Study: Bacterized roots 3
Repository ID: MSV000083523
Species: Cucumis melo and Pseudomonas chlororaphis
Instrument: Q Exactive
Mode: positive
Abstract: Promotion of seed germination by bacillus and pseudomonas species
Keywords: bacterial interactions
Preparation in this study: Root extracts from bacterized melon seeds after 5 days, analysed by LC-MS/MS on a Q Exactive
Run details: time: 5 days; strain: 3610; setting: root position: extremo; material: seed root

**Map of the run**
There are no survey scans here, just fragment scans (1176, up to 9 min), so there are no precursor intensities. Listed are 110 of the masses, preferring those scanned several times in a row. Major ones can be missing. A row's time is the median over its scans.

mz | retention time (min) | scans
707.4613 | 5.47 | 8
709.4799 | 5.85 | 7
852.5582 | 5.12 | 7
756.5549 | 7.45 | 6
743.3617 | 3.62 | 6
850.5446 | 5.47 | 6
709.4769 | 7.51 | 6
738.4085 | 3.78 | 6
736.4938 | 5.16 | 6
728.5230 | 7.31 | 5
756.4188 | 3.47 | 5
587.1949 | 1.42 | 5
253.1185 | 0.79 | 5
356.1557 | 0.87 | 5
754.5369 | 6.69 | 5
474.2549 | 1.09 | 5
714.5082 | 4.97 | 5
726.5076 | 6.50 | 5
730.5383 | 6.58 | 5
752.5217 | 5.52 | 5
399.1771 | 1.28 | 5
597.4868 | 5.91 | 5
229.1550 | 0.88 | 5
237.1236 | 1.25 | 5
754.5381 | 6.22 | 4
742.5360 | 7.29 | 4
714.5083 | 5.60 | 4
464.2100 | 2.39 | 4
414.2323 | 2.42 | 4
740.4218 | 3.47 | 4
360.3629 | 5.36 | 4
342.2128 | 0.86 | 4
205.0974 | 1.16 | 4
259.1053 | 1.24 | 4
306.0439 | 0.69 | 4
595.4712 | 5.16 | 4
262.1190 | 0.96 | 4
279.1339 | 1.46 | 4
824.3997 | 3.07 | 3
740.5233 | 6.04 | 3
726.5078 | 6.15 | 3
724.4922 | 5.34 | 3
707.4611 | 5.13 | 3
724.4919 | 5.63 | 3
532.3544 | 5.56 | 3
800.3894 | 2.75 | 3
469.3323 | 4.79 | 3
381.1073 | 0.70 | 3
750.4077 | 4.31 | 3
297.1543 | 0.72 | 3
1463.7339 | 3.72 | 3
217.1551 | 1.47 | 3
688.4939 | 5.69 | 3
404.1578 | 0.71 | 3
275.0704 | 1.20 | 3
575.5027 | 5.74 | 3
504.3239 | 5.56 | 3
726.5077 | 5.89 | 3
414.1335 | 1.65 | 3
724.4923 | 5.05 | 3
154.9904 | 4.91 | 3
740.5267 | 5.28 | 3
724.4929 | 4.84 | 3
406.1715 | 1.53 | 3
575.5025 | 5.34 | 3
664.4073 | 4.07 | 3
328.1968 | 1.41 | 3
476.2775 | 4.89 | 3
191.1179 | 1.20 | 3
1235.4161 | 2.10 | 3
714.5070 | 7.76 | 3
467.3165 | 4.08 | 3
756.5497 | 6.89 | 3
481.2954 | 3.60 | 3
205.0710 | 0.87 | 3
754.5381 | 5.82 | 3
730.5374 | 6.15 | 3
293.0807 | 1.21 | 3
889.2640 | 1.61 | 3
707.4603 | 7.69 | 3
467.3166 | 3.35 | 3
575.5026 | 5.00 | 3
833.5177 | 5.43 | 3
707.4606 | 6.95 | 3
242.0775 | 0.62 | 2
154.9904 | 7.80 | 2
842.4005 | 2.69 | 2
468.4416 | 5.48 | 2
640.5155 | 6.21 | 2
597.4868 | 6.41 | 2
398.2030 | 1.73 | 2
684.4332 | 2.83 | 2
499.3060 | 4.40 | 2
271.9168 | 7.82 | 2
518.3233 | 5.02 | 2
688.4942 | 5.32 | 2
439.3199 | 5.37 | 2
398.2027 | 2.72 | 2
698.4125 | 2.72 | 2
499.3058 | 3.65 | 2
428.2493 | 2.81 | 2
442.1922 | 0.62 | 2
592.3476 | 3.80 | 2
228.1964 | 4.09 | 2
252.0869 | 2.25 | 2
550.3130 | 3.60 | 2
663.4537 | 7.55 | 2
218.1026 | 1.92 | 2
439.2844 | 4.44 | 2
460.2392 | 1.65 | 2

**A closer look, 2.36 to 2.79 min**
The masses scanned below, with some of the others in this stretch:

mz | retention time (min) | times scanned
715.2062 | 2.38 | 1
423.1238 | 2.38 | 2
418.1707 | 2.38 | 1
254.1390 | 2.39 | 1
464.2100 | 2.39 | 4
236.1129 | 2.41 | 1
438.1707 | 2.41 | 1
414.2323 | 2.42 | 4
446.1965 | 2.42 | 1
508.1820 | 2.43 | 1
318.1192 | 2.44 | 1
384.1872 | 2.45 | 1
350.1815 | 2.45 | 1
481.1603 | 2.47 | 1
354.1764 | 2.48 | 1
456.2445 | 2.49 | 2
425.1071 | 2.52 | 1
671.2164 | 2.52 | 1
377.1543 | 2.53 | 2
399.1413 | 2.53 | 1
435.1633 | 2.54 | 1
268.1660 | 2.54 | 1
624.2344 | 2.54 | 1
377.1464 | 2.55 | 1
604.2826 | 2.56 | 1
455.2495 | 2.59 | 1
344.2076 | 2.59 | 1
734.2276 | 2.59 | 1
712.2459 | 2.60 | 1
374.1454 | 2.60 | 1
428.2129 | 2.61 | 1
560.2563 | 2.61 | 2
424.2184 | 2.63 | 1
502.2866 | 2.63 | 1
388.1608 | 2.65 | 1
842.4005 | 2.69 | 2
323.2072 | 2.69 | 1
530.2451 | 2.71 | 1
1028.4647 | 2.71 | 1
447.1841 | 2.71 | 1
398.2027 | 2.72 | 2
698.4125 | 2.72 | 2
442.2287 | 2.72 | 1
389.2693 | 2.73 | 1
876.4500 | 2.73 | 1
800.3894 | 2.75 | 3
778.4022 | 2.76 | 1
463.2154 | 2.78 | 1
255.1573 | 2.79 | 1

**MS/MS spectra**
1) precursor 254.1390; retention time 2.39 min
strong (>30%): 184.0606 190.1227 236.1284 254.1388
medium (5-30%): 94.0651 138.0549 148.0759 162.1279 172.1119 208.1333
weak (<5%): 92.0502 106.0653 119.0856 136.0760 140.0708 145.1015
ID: Ion C13H20NO4+, likely [M+H]+ of C13H19NO4; structure open. Confidence 0.88.
Peak formulas, by exact mass:
254.1388: precursor
236.1284: C13H18NO3+
208.1333: C12H18NO2+
190.1227: C12H16NO+
184.0606: C8H10NO4+
172.1119: C12H14N+
162.1279: C11H16N+
148.0759: C9H10NO+
145.1015: C11H13+
140.0708: C7H10NO2+
138.0549: C7H8NO2+
136.0760: C8H10NO+
94.0651: C6H8N+

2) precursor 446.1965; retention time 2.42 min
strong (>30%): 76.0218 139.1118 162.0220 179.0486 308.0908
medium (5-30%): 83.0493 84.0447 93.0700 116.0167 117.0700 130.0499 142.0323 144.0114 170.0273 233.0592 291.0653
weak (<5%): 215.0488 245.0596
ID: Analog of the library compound (CC(C)=CCCC(C)=CCNC(CCC(=O)NC(CS)C(=O)NCC(=O)O)C(=O)O); mass difference +1.9793, +O -CH2. So [M+H]+ of C19H31N3O7S. The formula is firmer than the structure.
Peak formulas, by exact mass:
308.0908: C10H18N3O6S+
291.0653: C10H15N2O6S+
170.0273: C7H8NO2S+
162.0220: C5H8NO3S+
144.0114: C5H6NO2S+
142.0323: C6H8NOS+
139.1118: C9H15O+
130.0499: C5H8NO3+
116.0167: C4H6NOS+
84.0447: C4H6NO+
83.0493: C5H7O+
76.0218: C2H6NS+

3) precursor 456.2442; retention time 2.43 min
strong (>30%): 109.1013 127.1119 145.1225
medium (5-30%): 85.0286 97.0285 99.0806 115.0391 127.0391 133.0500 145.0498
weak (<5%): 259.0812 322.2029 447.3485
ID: Ion C19H38NO11+, likely [M+NH4]+ of C19H34O11; structure open. Confidence 0.94.
Peak formulas, by exact mass:
145.1225: C8H17O2+
145.0498: C6H9O4+
133.0500: C5H9O4+
127.1119: C8H15O+
127.0391: C6H7O3+
115.0391: C5H7O3+
109.1013: C8H13+
99.0806: C6H11O+
97.0285: C5H5O2+
85.0286: C4H5O2+

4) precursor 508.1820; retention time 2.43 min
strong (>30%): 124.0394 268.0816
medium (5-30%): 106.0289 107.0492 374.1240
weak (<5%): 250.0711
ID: Ion formula probably C24H30NO11+. Confidence 0.85. Class: Organooxygen compounds.
Peak formulas, by exact mass:
374.1240: C19H20NO7+
268.0816: C12H14NO6+
250.0711: C12H12NO5+
124.0394: C6H6NO2+
107.0492: C7H7O+
106.0289: C6H4NO+

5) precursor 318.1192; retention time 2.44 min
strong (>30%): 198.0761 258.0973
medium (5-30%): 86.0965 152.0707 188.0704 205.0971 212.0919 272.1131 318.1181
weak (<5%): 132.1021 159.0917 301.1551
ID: Ion formula probably C13H20NO8+. Confidence 0.76.
Peak formulas, by exact mass:
318.1181: precursor
272.1131: C12H18NO6+
258.0973: C11H16NO6+
212.0919: C10H14NO4+
198.0761: C9H12NO4+
188.0704: C11H10NO2+
152.0707: C8H10NO2+
132.1021: C6H14NO2+
86.0965: C5H12N+

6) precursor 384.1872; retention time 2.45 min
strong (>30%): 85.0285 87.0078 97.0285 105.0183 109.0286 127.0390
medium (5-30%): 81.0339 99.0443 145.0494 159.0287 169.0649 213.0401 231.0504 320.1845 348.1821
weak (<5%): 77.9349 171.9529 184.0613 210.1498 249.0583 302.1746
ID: Ion C15H30NO10+, likely [M+NH4]+ of C15H26O10; structure open. Confidence 0.99.
Structure candidates for C15H26O10 [M+NH4]+, most likely first:
CCCCOCCOC1OC(COC(=O)CC(=O)O)C(O)C(O)C1O (in silico), p=19%
other, p=81%
Peak formulas, by exact mass:
210.1498: C12H20NO2+
184.0613: C8H10NO4+
169.0649: C12H9O+
159.0287: C6H7O5+
145.0494: C6H9O4+
127.0390: C6H7O3+
109.0286: C6H5O2+
105.0183: C3H5O4+
99.0443: C5H7O2+
97.0285: C5H5O2+
87.0078: C3H3O3+
85.0285: C4H5O2+
81.0339: C5H5O+

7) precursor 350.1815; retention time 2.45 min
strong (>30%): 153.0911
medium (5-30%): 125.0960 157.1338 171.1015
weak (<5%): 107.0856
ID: Ion C15H28NO8+, likely [M+NH4]+ of C15H24O8; structure open. Confidence 0.98.
Peak formulas, by exact mass:
171.1015: C9H15O3+
153.0911: C9H13O2+
125.0960: C8H13O+

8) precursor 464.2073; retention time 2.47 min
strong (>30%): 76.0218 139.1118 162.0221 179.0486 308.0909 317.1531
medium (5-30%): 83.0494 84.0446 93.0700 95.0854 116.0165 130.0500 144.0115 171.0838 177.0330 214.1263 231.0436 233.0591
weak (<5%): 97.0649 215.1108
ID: [M+H]+ of C19H33N3O8S. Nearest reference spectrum 4-hydroxynonenal glutathione, CCCCCC(O)C(CC=O)SCC(NC(=O)CCC(N)C(=O)O)C(=O)NCC(=O)O; the fit is partial, so an isomer is as likely.
Peak formulas, by exact mass:
308.0909: C10H18N3O6S+
162.0221: C5H8NO3S+
139.1118: C9H15O+
130.0500: C5H8NO3+
116.0165: C4H6NOS+
84.0446: C4H6NO+
83.0494: C5H7O+
76.0218: C2H6NS+

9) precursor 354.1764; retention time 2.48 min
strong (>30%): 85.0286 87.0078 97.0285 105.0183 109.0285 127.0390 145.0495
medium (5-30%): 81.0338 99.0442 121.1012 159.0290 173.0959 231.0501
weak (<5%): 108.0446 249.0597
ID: Ion C14H28NO9+, likely [M+NH4]+ of C14H24O9; structure open. Confidence 1.00. Class: Fatty Acyls.
Structure candidates for C14H24O9 [M+NH4]+, most likely first:
CC(C)CCOC1OC(COC(=O)CC(=O)O)C(O)C(O)C1O (in silico), p=7%
CCCCCOC1OC(COC(=O)CC(=O)O)C(O)C(O)C1O (in silico), p=5%
other, p=88%
Peak formulas, by exact mass:
173.0959: C12H13O+
159.0290: C6H7O5+
145.0495: C6H9O4+
127.0390: C6H7O3+
121.1012: C9H13+
109.0285: C6H5O2+
105.0183: C3H5O4+
99.0442: C5H7O2+
97.0285: C5H5O2+
87.0078: C3H3O3+
85.0286: C4H5O2+
81.0338: C5H5O+

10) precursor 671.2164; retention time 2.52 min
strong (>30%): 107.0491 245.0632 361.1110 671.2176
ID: Ion C28H40NaO17+, likely [M+Na]+ of C28H40O17; structure open. Confidence 0.99.
Peak formulas, by exact mass:
671.2176: precursor
361.1110: C13H22NaO10+
245.0632: C8H14NaO7+
107.0491: C7H7O+

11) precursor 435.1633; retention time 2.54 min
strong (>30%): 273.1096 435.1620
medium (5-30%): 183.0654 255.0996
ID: Composition C20H28NaO9+; not identified further. Confidence 0.98.
Structure candidates for C20H28O9 [M+Na]+, most likely first:
Cc1cc2c(c(CO)c1CCOC1OC(CO)C(O)C(O)C1O)C(=O)C(C)C2O, p=20%
Pteroside T, Cc1c(CCOC2OC(CO)C(O)C(O)C2O)c(CO)cc2c1C(=O)C(C)C2O, p=4%
other, p=76%
Peak formulas, by exact mass:
435.1620: precursor
273.1096: C14H18NaO4+
255.0996: C14H16NaO3+
183.0654: C9H11O4+

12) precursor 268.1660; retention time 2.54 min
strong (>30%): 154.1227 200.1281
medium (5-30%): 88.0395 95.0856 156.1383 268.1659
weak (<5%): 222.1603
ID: Ion C13H22N3O3+, likely [M+H]+ of C13H21N3O3; structure open. Confidence 0.97.
Peak formulas, by exact mass:
268.1659: precursor
222.1603: C12H20N3O+
200.1281: C10H18NO3+
156.1383: C9H18NO+
154.1227: C9H16NO+
95.0856: C7H11+
88.0395: C3H6NO2+

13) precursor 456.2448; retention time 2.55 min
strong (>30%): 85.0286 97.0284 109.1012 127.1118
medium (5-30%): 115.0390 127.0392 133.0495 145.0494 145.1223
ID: Ion C19H38NO11+, likely [M+NH4]+ of C19H34O11; structure open. Confidence 0.98.
Peak formulas, by exact mass:
145.1223: C8H17O2+
145.0494: C6H9O4+
133.0495: C5H9O4+
127.1118: C8H15O+
127.0392: C6H7O3+
115.0390: C5H7O3+
109.1012: C8H13+
97.0284: C5H5O2+
85.0286: C4H5O2+

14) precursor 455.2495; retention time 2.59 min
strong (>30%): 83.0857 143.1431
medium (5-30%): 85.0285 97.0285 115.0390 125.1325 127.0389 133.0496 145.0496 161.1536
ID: Composition C20H39O11+; not identified further. Confidence 0.94.
Peak formulas, by exact mass:
161.1536: C9H21O2+
145.0496: C6H9O4+
143.1431: C9H19O+
133.0496: C5H9O4+
127.0389: C6H7O3+
125.1325: C9H17+
115.0390: C5H7O3+
97.0285: C5H5O2+
85.0285: C4H5O2+
83.0857: C6H11+

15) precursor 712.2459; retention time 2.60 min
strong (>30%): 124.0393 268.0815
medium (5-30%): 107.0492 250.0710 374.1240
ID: Formula only (level 4): ion C32H42NO17+; adduct uncertain.
Peak formulas, by exact mass:
374.1240: C19H20NO7+
268.0815: C12H14NO6+
250.0710: C12H12NO5+
107.0492: C7H7O+

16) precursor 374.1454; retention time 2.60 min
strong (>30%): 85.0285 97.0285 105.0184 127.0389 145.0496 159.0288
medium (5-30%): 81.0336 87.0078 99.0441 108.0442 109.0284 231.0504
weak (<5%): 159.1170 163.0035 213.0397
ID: Ion C16H24NO9+, likely [M+NH4]+ of C16H20O9; structure open. Confidence 0.99.
Peak formulas, by exact mass:
231.0504: C9H11O7+
213.0397: C9H9O6+
159.0288: C6H7O5+
145.0496: C6H9O4+
127.0389: C6H7O3+
109.0284: C6H5O2+
105.0184: C3H5O4+
99.0441: C5H7O2+
97.0285: C5H5O2+
87.0078: C3H3O3+
85.0285: C4H5O2+
81.0336: C5H5O+

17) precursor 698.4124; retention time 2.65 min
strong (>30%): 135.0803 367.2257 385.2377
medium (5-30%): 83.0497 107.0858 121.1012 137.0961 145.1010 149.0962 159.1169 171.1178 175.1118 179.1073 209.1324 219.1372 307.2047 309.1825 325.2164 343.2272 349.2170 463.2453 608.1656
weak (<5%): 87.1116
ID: Ion C36H60NO12+, likely [M+NH4]+ of C36H56O12; structure open. Confidence 0.96.
Structure candidates for C36H56O12 [M+NH4]+, most likely first:
CC(C)(O)C=CC(O)C(C)(O)C1C(O)CC2(C)C3CC=C4C(CC(OC5OC(CO)C(O)C(O)C5O)C(=O)C4(C)C)C3(C)C(=O)CC12C (in silico), p=11%
other, p=89%
Peak formulas, by exact mass:
385.2377: C24H33O4+
367.2257: C24H31O3+
349.2170: C24H29O2+
343.2272: C22H31O3+
325.2164: C22H29O2+
307.2047: C22H27O+
219.1372: C14H19O2+
209.1324: C16H17+
179.1073: C11H15O2+
175.1118: C12H15O+
171.1178: C13H15+
159.1169: C12H15+
149.0962: C10H13O+
145.1010: C11H13+
137.0961: C9H13O+
135.0803: C9H11O+
121.1012: C9H13+
107.0858: C8H11+
83.0497: C5H7O+

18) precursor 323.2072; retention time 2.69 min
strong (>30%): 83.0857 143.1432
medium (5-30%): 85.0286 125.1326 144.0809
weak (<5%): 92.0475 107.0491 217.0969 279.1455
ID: Ion formula probably C15H31O7+. Confidence 0.53.
Peak formulas, by exact mass:
143.1432: C9H19O+
125.1326: C9H17+
107.0491: C7H7O+
85.0286: C4H5O2+
83.0857: C6H11+

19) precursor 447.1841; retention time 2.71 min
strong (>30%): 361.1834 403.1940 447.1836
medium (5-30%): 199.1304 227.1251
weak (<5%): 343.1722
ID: Ion C18H32NaO11+, likely [M+Na]+ of C18H32O11; structure open. Confidence 0.95.
Peak formulas, by exact mass:
447.1836: precursor
403.1940: C17H32NaO9+
361.1834: C15H30NaO8+
227.1251: C10H20NaO4+
199.1304: C9H20NaO3+

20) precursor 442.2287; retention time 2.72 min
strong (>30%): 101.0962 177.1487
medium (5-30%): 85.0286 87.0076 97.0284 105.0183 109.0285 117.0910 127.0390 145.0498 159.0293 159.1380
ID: Comes out with scan 19, and together they fit one molecule, C18H32O11, as [M+Na]+ there and [M+NH4]+ here. The ion is then C18H36NO11+.
Peak formulas, by exact mass:
177.1487: C9H21O3+
159.1380: C9H19O2+
159.0293: C6H7O5+
145.0498: C6H9O4+
127.0390: C6H7O3+
117.0910: C6H13O2+
109.0285: C6H5O2+
105.0183: C3H5O4+
101.0962: C6H13O+
97.0284: C5H5O2+
87.0076: C3H3O3+
85.0286: C4H5O2+

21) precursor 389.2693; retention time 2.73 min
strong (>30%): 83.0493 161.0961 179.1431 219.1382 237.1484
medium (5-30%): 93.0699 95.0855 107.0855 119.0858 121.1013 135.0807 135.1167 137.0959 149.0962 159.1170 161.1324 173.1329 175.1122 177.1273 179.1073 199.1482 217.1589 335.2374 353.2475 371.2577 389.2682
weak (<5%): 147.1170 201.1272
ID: Composition C24H37O4+; not identified further. Confidence 0.99.
Peak formulas, by exact mass:
389.2682: precursor
371.2577: C24H35O3+
353.2475: C24H33O2+
335.2374: C24H31O+
237.1484: C14H21O3+
219.1382: C14H19O2+
217.1589: C15H21O+
201.1272: C14H17O+
199.1482: C15H19+
179.1431: C12H19O+
179.1073: C11H15O2+
177.1273: C12H17O+
175.1122: C12H15O+
173.1329: C13H17+
161.1324: C12H17+
161.0961: C11H13O+
159.1170: C12H15+
149.0962: C10H13O+
147.1170: C11H15+
137.0959: C9H13O+
135.1167: C10H15+
135.0807: C9H11O+
121.1013: C9H13+
119.0858: C9H11+
107.0855: C8H11+
95.0855: C7H11+
93.0699: C7H9+
83.0493: C5H7O+

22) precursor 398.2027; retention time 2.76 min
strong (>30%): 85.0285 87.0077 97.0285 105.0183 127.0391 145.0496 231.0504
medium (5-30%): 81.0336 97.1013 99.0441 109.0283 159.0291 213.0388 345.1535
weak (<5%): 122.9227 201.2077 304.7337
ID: Ion C16H32NO10+, likely [M+NH4]+ of C16H28O10; structure open. Confidence 0.98.
Peak formulas, by exact mass:
345.1535: C16H25O8+
213.0388: C9H9O6+
159.0291: C6H7O5+
145.0496: C6H9O4+
127.0391: C6H7O3+
109.0283: C6H5O2+
105.0183: C3H5O4+
99.0441: C5H7O2+
97.1013: C7H13+
97.0285: C5H5O2+
87.0077: C3H3O3+
85.0285: C4H5O2+
81.0336: C5H5O+

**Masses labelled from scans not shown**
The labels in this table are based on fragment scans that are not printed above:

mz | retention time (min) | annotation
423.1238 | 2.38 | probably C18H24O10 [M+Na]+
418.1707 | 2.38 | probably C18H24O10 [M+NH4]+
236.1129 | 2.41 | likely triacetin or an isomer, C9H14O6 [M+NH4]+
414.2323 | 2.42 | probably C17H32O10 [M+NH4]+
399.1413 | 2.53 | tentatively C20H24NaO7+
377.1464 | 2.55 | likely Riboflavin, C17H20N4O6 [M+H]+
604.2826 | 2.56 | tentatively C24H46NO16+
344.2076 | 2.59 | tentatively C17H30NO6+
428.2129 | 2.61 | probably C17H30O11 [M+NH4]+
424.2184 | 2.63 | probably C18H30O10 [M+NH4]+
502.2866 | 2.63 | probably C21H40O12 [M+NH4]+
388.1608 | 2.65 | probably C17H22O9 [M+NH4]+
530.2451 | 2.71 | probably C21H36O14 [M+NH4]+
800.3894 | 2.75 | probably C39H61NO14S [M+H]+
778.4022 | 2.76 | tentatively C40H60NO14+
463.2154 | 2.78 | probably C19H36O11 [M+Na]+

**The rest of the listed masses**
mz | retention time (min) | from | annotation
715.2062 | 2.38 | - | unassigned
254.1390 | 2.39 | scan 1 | probably C13H19NO4 [M+H]+
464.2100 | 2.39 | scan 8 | tentatively 4-hydroxynonenal glutathione or an isomer, C19H33N3O8S [M+H]+
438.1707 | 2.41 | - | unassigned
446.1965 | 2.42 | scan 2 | probably C19H31N3O7S [M+H]+
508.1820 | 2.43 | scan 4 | tentatively C24H30NO11+
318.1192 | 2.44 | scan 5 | tentatively C13H20NO8+
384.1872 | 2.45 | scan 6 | probably C15H26O10 [M+NH4]+
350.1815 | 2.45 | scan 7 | probably C15H24O8 [M+NH4]+
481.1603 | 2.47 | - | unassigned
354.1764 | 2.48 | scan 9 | probably C14H24O9 [M+NH4]+
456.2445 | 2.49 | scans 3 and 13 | probably C19H34O11 [M+NH4]+
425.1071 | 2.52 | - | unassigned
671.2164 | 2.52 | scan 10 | probably C28H40O17 [M+Na]+
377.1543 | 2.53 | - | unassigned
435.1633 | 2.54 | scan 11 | C20H28NaO9+
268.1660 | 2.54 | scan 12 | probably C13H21N3O3 [M+H]+
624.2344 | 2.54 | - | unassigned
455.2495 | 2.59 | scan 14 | C20H39O11+
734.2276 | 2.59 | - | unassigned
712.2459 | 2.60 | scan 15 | C32H42NO17+
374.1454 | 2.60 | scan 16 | probably C16H20O9 [M+NH4]+
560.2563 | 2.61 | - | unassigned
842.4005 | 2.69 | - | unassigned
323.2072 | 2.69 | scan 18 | tentatively C15H31O7+
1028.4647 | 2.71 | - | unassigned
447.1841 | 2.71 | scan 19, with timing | probably [M+Na]+ of the molecule that gives 442.2287 (C18H32O11)
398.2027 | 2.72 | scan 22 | probably C16H28O10 [M+NH4]+
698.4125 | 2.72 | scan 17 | probably C36H56O12 [M+NH4]+
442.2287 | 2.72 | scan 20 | probably C18H32O11 [M+NH4]+
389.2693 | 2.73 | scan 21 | C24H37O4+
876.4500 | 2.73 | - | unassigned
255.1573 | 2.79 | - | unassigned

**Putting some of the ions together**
- At 2.72 min, 2 masses probably come from one molecule, C18H32O11: 442.2287 [M+NH4]+ and 447.1841 [M+Na]+.